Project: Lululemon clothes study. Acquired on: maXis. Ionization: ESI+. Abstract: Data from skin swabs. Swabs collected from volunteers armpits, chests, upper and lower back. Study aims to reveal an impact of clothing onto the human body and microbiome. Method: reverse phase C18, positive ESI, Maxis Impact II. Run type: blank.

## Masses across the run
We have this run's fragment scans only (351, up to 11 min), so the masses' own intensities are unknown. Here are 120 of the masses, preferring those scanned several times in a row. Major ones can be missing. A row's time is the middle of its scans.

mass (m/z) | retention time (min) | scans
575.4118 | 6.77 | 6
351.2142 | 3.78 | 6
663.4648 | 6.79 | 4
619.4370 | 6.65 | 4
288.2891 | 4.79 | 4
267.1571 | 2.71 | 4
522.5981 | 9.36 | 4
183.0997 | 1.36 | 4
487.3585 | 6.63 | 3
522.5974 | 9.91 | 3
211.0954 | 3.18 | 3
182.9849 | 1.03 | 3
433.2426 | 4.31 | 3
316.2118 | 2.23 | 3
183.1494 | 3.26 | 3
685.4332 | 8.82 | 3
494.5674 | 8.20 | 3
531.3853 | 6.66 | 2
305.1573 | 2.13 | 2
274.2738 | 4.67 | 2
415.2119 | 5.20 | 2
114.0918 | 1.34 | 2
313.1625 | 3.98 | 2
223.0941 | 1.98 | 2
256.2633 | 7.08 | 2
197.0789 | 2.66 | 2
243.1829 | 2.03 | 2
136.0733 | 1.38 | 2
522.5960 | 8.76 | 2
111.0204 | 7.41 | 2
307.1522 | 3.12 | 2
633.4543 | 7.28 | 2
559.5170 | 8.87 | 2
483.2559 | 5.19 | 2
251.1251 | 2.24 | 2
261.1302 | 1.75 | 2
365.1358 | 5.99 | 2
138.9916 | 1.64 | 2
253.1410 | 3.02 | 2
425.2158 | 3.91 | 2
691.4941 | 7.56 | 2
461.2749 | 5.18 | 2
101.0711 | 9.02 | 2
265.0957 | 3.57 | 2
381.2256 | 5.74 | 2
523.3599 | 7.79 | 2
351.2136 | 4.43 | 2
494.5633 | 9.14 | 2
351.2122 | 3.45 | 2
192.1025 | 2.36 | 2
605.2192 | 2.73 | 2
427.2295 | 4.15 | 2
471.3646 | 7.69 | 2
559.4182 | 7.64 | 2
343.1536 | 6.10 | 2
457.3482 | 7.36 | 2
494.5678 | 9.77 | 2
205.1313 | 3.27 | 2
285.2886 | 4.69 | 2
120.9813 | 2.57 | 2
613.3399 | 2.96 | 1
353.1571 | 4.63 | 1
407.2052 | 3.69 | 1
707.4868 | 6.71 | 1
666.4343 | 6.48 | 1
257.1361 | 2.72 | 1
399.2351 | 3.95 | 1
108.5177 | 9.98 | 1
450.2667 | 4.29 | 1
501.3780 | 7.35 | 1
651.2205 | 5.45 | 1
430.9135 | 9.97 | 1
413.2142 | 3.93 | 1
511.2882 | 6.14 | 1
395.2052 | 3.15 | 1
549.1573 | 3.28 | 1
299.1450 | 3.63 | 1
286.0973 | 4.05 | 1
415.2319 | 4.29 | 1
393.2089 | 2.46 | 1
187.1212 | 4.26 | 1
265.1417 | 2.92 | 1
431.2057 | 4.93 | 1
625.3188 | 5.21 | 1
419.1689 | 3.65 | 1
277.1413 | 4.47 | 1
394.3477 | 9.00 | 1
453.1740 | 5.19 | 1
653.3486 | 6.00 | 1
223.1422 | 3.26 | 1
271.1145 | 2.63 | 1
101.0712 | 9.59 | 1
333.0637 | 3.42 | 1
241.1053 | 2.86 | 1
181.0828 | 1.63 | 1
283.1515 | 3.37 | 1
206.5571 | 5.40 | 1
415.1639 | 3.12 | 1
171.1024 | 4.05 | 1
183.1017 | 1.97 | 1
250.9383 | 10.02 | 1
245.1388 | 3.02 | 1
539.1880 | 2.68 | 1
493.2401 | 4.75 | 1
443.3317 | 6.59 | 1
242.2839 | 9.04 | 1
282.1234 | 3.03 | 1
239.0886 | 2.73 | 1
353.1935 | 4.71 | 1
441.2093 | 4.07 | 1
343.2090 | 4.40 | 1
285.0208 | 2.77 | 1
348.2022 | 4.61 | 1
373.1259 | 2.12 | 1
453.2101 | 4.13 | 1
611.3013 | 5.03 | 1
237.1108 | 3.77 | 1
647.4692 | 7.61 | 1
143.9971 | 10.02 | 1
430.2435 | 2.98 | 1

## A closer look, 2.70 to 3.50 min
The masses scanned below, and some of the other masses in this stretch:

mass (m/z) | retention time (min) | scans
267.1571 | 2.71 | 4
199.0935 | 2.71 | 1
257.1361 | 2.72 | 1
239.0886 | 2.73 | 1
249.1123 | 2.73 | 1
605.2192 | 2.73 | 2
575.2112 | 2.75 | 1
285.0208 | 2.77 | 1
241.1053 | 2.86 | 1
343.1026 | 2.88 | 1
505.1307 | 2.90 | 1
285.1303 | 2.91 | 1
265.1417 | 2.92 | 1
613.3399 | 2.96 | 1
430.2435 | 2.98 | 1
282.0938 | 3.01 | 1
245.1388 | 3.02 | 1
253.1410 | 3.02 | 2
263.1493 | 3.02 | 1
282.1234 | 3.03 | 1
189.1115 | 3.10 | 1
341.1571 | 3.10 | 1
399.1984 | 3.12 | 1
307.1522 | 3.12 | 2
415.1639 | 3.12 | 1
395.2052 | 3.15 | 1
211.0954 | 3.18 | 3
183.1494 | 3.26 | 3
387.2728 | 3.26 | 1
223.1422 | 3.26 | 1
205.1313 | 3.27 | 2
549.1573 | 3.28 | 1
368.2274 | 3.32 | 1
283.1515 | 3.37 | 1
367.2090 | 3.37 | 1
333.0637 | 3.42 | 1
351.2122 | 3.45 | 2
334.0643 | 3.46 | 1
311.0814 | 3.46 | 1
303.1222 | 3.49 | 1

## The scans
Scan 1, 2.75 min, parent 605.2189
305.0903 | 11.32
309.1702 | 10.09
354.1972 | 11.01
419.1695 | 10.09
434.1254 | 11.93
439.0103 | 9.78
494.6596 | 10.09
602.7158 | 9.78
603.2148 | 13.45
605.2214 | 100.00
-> Tentative composition C28H38NaO13+. A better scan would help confirm this. Confidence 0.85.

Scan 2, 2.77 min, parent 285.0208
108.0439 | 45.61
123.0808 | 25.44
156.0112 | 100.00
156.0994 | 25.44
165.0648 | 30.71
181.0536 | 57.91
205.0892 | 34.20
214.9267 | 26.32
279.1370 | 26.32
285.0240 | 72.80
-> [M+H]+ of C10H9ClN4O2S: Sulfachloropyridazine, Nc1ccc(S(=O)(=O)Nc2ccc(Cl)nn2)cc1, or an isomer much like it.

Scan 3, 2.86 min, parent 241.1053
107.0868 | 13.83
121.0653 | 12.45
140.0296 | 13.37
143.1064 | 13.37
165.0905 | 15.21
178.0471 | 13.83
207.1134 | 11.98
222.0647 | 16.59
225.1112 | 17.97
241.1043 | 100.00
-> Tentative composition C10H18NaO5+. Another ion of the same compound would help confirm this.

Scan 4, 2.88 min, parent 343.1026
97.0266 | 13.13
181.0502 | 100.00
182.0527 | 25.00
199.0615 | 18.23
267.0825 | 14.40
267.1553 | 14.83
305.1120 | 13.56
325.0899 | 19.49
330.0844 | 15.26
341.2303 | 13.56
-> Tentative composition C15H19O9+.

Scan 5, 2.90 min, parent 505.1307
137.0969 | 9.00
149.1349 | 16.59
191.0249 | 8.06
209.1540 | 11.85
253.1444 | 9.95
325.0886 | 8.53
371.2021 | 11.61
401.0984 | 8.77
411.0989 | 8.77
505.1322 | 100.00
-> Composition C22H26NaO12+; not identified further. Another ion of the same compound would help confirm this.

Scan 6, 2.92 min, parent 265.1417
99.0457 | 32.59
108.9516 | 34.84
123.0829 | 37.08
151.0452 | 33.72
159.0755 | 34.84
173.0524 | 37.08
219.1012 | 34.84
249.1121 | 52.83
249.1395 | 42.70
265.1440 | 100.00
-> Tentative composition C13H22NaO4+. Another ion of the same compound would help confirm this. Some main peaks are unassigned, so the spectrum may be mixed.

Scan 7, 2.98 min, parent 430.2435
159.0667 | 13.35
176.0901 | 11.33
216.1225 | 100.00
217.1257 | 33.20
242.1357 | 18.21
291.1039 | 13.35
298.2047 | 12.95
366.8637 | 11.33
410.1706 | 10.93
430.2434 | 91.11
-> Tentatively COC(=O)CCC(=O)OCCN1C(C)(C)CC(OC(=O)CCC(=O)OC)CC1(C)C (C21H35NO8, [M+H]+). Confidence 0.61. Class: Carboxylic acids and derivatives. A better scan would help confirm this.
Annotated peaks:
m/z 159.0667 C7H11O4+
m/z 176.0901 C7H14NO4+
m/z 216.1225 C10H18NO4+
m/z 298.2047 C16H28NO4+
m/z 430.2434 C21H36NO8+ (precursor)
Possible structures for C21H35NO8 [M+H]+ (probability):
COC(=O)CCC(=O)OCCN1C(C)(C)CC(OC(=O)CCC(=O)OC)CC1(C)C: 61%
none of these: 39%

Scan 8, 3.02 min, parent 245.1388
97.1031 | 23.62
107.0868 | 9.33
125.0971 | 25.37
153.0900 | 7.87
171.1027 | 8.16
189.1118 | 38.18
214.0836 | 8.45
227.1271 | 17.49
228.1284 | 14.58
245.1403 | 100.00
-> Composition C12H21O5+; not identified further. Confidence 0.96.
Annotated peaks:
m/z 97.1031 C7H13+
m/z 107.0868 C8H11+
m/z 125.0971 C8H13O+
m/z 153.0900 C9H13O2+
m/z 171.1027 C9H15O3+
m/z 189.1118 C9H17O4+
m/z 227.1271 C12H19O4+
m/z 245.1403 C12H21O5+ (precursor)

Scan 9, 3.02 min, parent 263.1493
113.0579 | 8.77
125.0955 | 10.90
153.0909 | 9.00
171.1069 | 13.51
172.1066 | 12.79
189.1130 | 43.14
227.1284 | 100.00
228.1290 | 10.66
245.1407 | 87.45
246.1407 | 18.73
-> Tentative composition C12H23O6+. A better scan would help confirm this. Confidence 0.84.
Annotated peaks:
m/z 113.0579 C6H9O2+
m/z 125.0955 C8H13O+
m/z 153.0909 C9H13O2+
m/z 189.1130 C9H17O4+
m/z 227.1284 C12H19O4+
m/z 245.1407 C12H21O5+

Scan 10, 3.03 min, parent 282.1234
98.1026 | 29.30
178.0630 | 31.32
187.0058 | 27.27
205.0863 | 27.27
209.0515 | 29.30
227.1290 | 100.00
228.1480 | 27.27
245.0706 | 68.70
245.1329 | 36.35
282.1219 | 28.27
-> No confident formula. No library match.

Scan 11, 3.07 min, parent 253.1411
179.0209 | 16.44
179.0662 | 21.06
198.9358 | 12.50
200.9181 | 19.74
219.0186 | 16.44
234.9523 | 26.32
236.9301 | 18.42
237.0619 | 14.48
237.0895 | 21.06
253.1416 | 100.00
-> Tentative composition C12H22NaO4+. A better scan would help confirm this.

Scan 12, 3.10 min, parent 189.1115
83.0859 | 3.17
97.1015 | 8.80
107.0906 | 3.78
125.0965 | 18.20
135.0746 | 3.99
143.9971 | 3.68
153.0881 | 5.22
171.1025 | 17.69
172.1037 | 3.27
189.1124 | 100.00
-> Tentatively Azelaic acid, O=C(O)CCCCCCCC(=O)O (C9H16O4, [M+H]+). Confidence 0.66.
Annotated peaks:
m/z 83.0859 C6H11+
m/z 97.1015 C7H13+
m/z 125.0965 C8H13O+
m/z 171.1025 C9H15O3+
m/z 189.1124 C9H17O4+ (precursor)
Possible structures for C9H16O4 [M+H]+ (probability):
Azelaic acid, O=C(O)CCCCCCCC(=O)O: 66%
none of these: 34%

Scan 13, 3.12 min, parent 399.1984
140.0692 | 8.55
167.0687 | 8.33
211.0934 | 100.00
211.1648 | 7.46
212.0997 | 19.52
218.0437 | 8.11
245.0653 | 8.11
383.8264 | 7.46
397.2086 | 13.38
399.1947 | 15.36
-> Comes out with scan 12, and together they fit one molecule, C9H16O4, as [M+H]+ there and [2M+Na]+ here. Tentatively Azelaic acid, O=C(O)CCCCCCCC(=O)O (C9H16O4, [2M+Na]+). Confidence 0.64. Class: Fatty Acyls. Another ion of the same compound would help confirm this.
Annotated peaks:
m/z 211.0934 C9H16NaO4+
m/z 211.1648 C11H24NaO2+
m/z 399.1947 C18H32NaO8+ (precursor)

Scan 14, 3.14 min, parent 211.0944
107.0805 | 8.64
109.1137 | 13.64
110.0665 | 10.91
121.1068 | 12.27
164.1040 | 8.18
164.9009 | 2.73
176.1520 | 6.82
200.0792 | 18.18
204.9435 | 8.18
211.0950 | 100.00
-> Tentative composition C11H15O4+. A better scan would help confirm this.

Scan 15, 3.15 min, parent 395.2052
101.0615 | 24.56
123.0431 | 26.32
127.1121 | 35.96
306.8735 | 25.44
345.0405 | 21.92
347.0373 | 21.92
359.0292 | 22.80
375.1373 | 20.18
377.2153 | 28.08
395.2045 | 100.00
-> Tentative composition C19H32NaO7+. Another ion of the same compound would help confirm this.

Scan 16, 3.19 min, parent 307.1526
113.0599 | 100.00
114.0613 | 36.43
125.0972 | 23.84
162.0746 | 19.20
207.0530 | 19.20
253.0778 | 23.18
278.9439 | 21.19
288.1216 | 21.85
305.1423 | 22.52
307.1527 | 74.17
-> Tentative composition C17H23O5+. A better scan would help confirm this. Some main peaks are unassigned, so the spectrum may be mixed.

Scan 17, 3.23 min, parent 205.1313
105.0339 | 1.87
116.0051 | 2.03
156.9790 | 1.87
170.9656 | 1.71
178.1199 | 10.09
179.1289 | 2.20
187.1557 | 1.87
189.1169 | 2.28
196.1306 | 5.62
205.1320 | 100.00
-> Tentative composition C10H18N2NaO+. A better scan would help confirm this.

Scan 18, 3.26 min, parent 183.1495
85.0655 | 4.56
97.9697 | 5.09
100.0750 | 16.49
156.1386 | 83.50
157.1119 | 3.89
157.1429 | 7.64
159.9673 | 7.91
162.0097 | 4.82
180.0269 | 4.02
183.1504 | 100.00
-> Ion C10H19N2O+, likely [M+H]+ of C10H18N2O; structure open. A better scan would help confirm this. Confidence 0.89.
Annotated peaks:
m/z 85.0655 C5H9O+
m/z 100.0750 C5H10NO+
m/z 156.1386 C9H18NO+
m/z 183.1504 C10H19N2O+ (precursor)

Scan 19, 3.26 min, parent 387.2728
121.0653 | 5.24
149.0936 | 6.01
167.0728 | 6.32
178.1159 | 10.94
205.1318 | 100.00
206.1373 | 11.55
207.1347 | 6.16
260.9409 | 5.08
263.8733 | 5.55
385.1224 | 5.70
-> Comes out with scan 18, and together they fit one molecule, C10H18N2O, as [M+H]+ there and [2M+Na]+ here. So this ion is probably C20H36N4NaO2+.
Annotated peaks:
m/z 121.0653 C8H9O+
m/z 149.0936 C8H14NaO+
m/z 207.1347 C11H20NaO2+

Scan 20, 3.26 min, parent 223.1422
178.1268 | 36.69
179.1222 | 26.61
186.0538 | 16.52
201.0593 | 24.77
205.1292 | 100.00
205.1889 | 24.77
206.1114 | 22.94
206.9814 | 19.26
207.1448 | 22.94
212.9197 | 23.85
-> Tentative composition C12H19N2O2+. Some main peaks are unassigned, so the spectrum may be mixed.

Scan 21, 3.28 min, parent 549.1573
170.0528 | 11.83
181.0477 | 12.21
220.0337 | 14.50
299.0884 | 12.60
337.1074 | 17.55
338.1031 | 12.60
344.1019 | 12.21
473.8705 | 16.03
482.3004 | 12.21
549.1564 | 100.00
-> Ion C24H30NaO13+, likely [M+Na]+ of C24H30O13; structure open. Another ion of the same compound would help confirm this. Confidence 0.77.

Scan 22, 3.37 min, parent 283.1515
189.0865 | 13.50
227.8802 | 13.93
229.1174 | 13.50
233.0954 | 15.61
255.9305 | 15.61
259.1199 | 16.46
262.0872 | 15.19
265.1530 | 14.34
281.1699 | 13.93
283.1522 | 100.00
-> Tentative composition C15H23O5+. A better scan would help confirm this. Some main peaks are unassigned, so the spectrum may be mixed.

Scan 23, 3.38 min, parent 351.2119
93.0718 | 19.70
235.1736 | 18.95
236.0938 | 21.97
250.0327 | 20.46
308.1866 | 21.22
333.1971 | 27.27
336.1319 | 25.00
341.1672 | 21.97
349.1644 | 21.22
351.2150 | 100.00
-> Tentative composition C20H31O5+. A better scan would help confirm this. Some main peaks are unassigned, so the spectrum may be mixed.

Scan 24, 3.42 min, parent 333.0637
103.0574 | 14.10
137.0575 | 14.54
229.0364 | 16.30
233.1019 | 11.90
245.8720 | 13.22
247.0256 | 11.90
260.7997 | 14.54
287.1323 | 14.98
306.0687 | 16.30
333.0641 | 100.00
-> Composition C12H14N4NaO4S+; not identified further. Another ion of the same compound would help confirm this.

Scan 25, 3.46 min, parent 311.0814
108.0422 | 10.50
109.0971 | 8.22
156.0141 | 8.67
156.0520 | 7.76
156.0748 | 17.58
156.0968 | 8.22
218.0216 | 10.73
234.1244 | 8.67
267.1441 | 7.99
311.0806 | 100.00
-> Tentative composition C12H15N4O4S+.

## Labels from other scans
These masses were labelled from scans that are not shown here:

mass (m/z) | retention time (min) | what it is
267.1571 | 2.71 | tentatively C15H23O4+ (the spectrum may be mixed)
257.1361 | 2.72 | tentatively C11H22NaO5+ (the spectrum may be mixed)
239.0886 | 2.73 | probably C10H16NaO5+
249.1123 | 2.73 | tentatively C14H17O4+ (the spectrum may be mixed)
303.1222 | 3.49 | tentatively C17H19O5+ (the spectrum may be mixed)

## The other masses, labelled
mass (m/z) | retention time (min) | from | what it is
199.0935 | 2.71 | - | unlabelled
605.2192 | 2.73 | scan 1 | tentatively C28H38NaO13+
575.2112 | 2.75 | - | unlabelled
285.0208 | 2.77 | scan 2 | likely Sulfachloropyridazine or an isomer, C10H9ClN4O2S [M+H]+, often an added standard
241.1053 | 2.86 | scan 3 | tentatively C10H18NaO5+
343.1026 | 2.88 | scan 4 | tentatively C15H19O9+
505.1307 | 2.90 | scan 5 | probably C22H26NaO12+
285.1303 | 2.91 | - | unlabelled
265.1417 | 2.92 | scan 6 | tentatively C13H22NaO4+ (the spectrum may be mixed)
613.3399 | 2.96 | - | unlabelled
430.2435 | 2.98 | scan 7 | tentatively COC(=O)CCC(=O)OCCN1C(C)(C)CC(OC(=O)CCC(=O)OC)CC1(C)C, C21H35NO8 [M+H]+, usually a lab contaminant
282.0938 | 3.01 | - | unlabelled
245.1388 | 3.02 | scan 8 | C12H21O5+
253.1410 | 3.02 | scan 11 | tentatively C12H22NaO4+
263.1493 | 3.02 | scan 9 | tentatively C12H23O6+
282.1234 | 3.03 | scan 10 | unlabelled
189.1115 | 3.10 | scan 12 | tentatively Azelaic acid, C9H16O4 [M+H]+
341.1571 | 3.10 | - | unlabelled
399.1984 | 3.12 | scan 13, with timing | probably [2M+Na]+ of the molecule that gives 189.1115 (tentatively Azelaic acid)
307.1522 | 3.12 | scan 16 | tentatively C17H23O5+ (the spectrum may be mixed)
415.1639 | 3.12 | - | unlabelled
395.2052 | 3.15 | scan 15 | tentatively C19H32NaO7+
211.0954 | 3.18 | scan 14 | tentatively C11H15O4+
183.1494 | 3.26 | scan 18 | probably C10H18N2O [M+H]+
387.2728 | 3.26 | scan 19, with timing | probably [2M+Na]+ of the molecule that gives 183.1494 (C10H18N2O)
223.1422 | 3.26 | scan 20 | tentatively C12H19N2O2+ (the spectrum may be mixed)
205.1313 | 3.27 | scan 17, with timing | probably [M+Na]+ of the molecule that gives 183.1494 (C10H18N2O)
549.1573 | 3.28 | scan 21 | probably C24H30O13 [M+Na]+
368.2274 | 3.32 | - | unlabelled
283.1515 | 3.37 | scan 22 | tentatively C15H23O5+ (the spectrum may be mixed)
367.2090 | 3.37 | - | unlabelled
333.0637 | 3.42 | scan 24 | probably C12H14N4NaO4S+
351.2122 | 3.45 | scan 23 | tentatively C20H31O5+ (the spectrum may be mixed)
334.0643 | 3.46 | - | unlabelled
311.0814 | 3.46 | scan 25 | tentatively C12H15N4O4S+

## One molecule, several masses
- At 3.10 min, 2 masses probably come from one molecule, tentatively Azelaic acid (C9H16O4): 189.1115 [M+H]+ and 399.1984 [2M+Na]+.
- At 3.26 min, 3 masses probably come from one molecule, C10H18N2O: 183.1494 [M+H]+, 205.1313 [M+Na]+ and 387.2728 [2M+Na]+.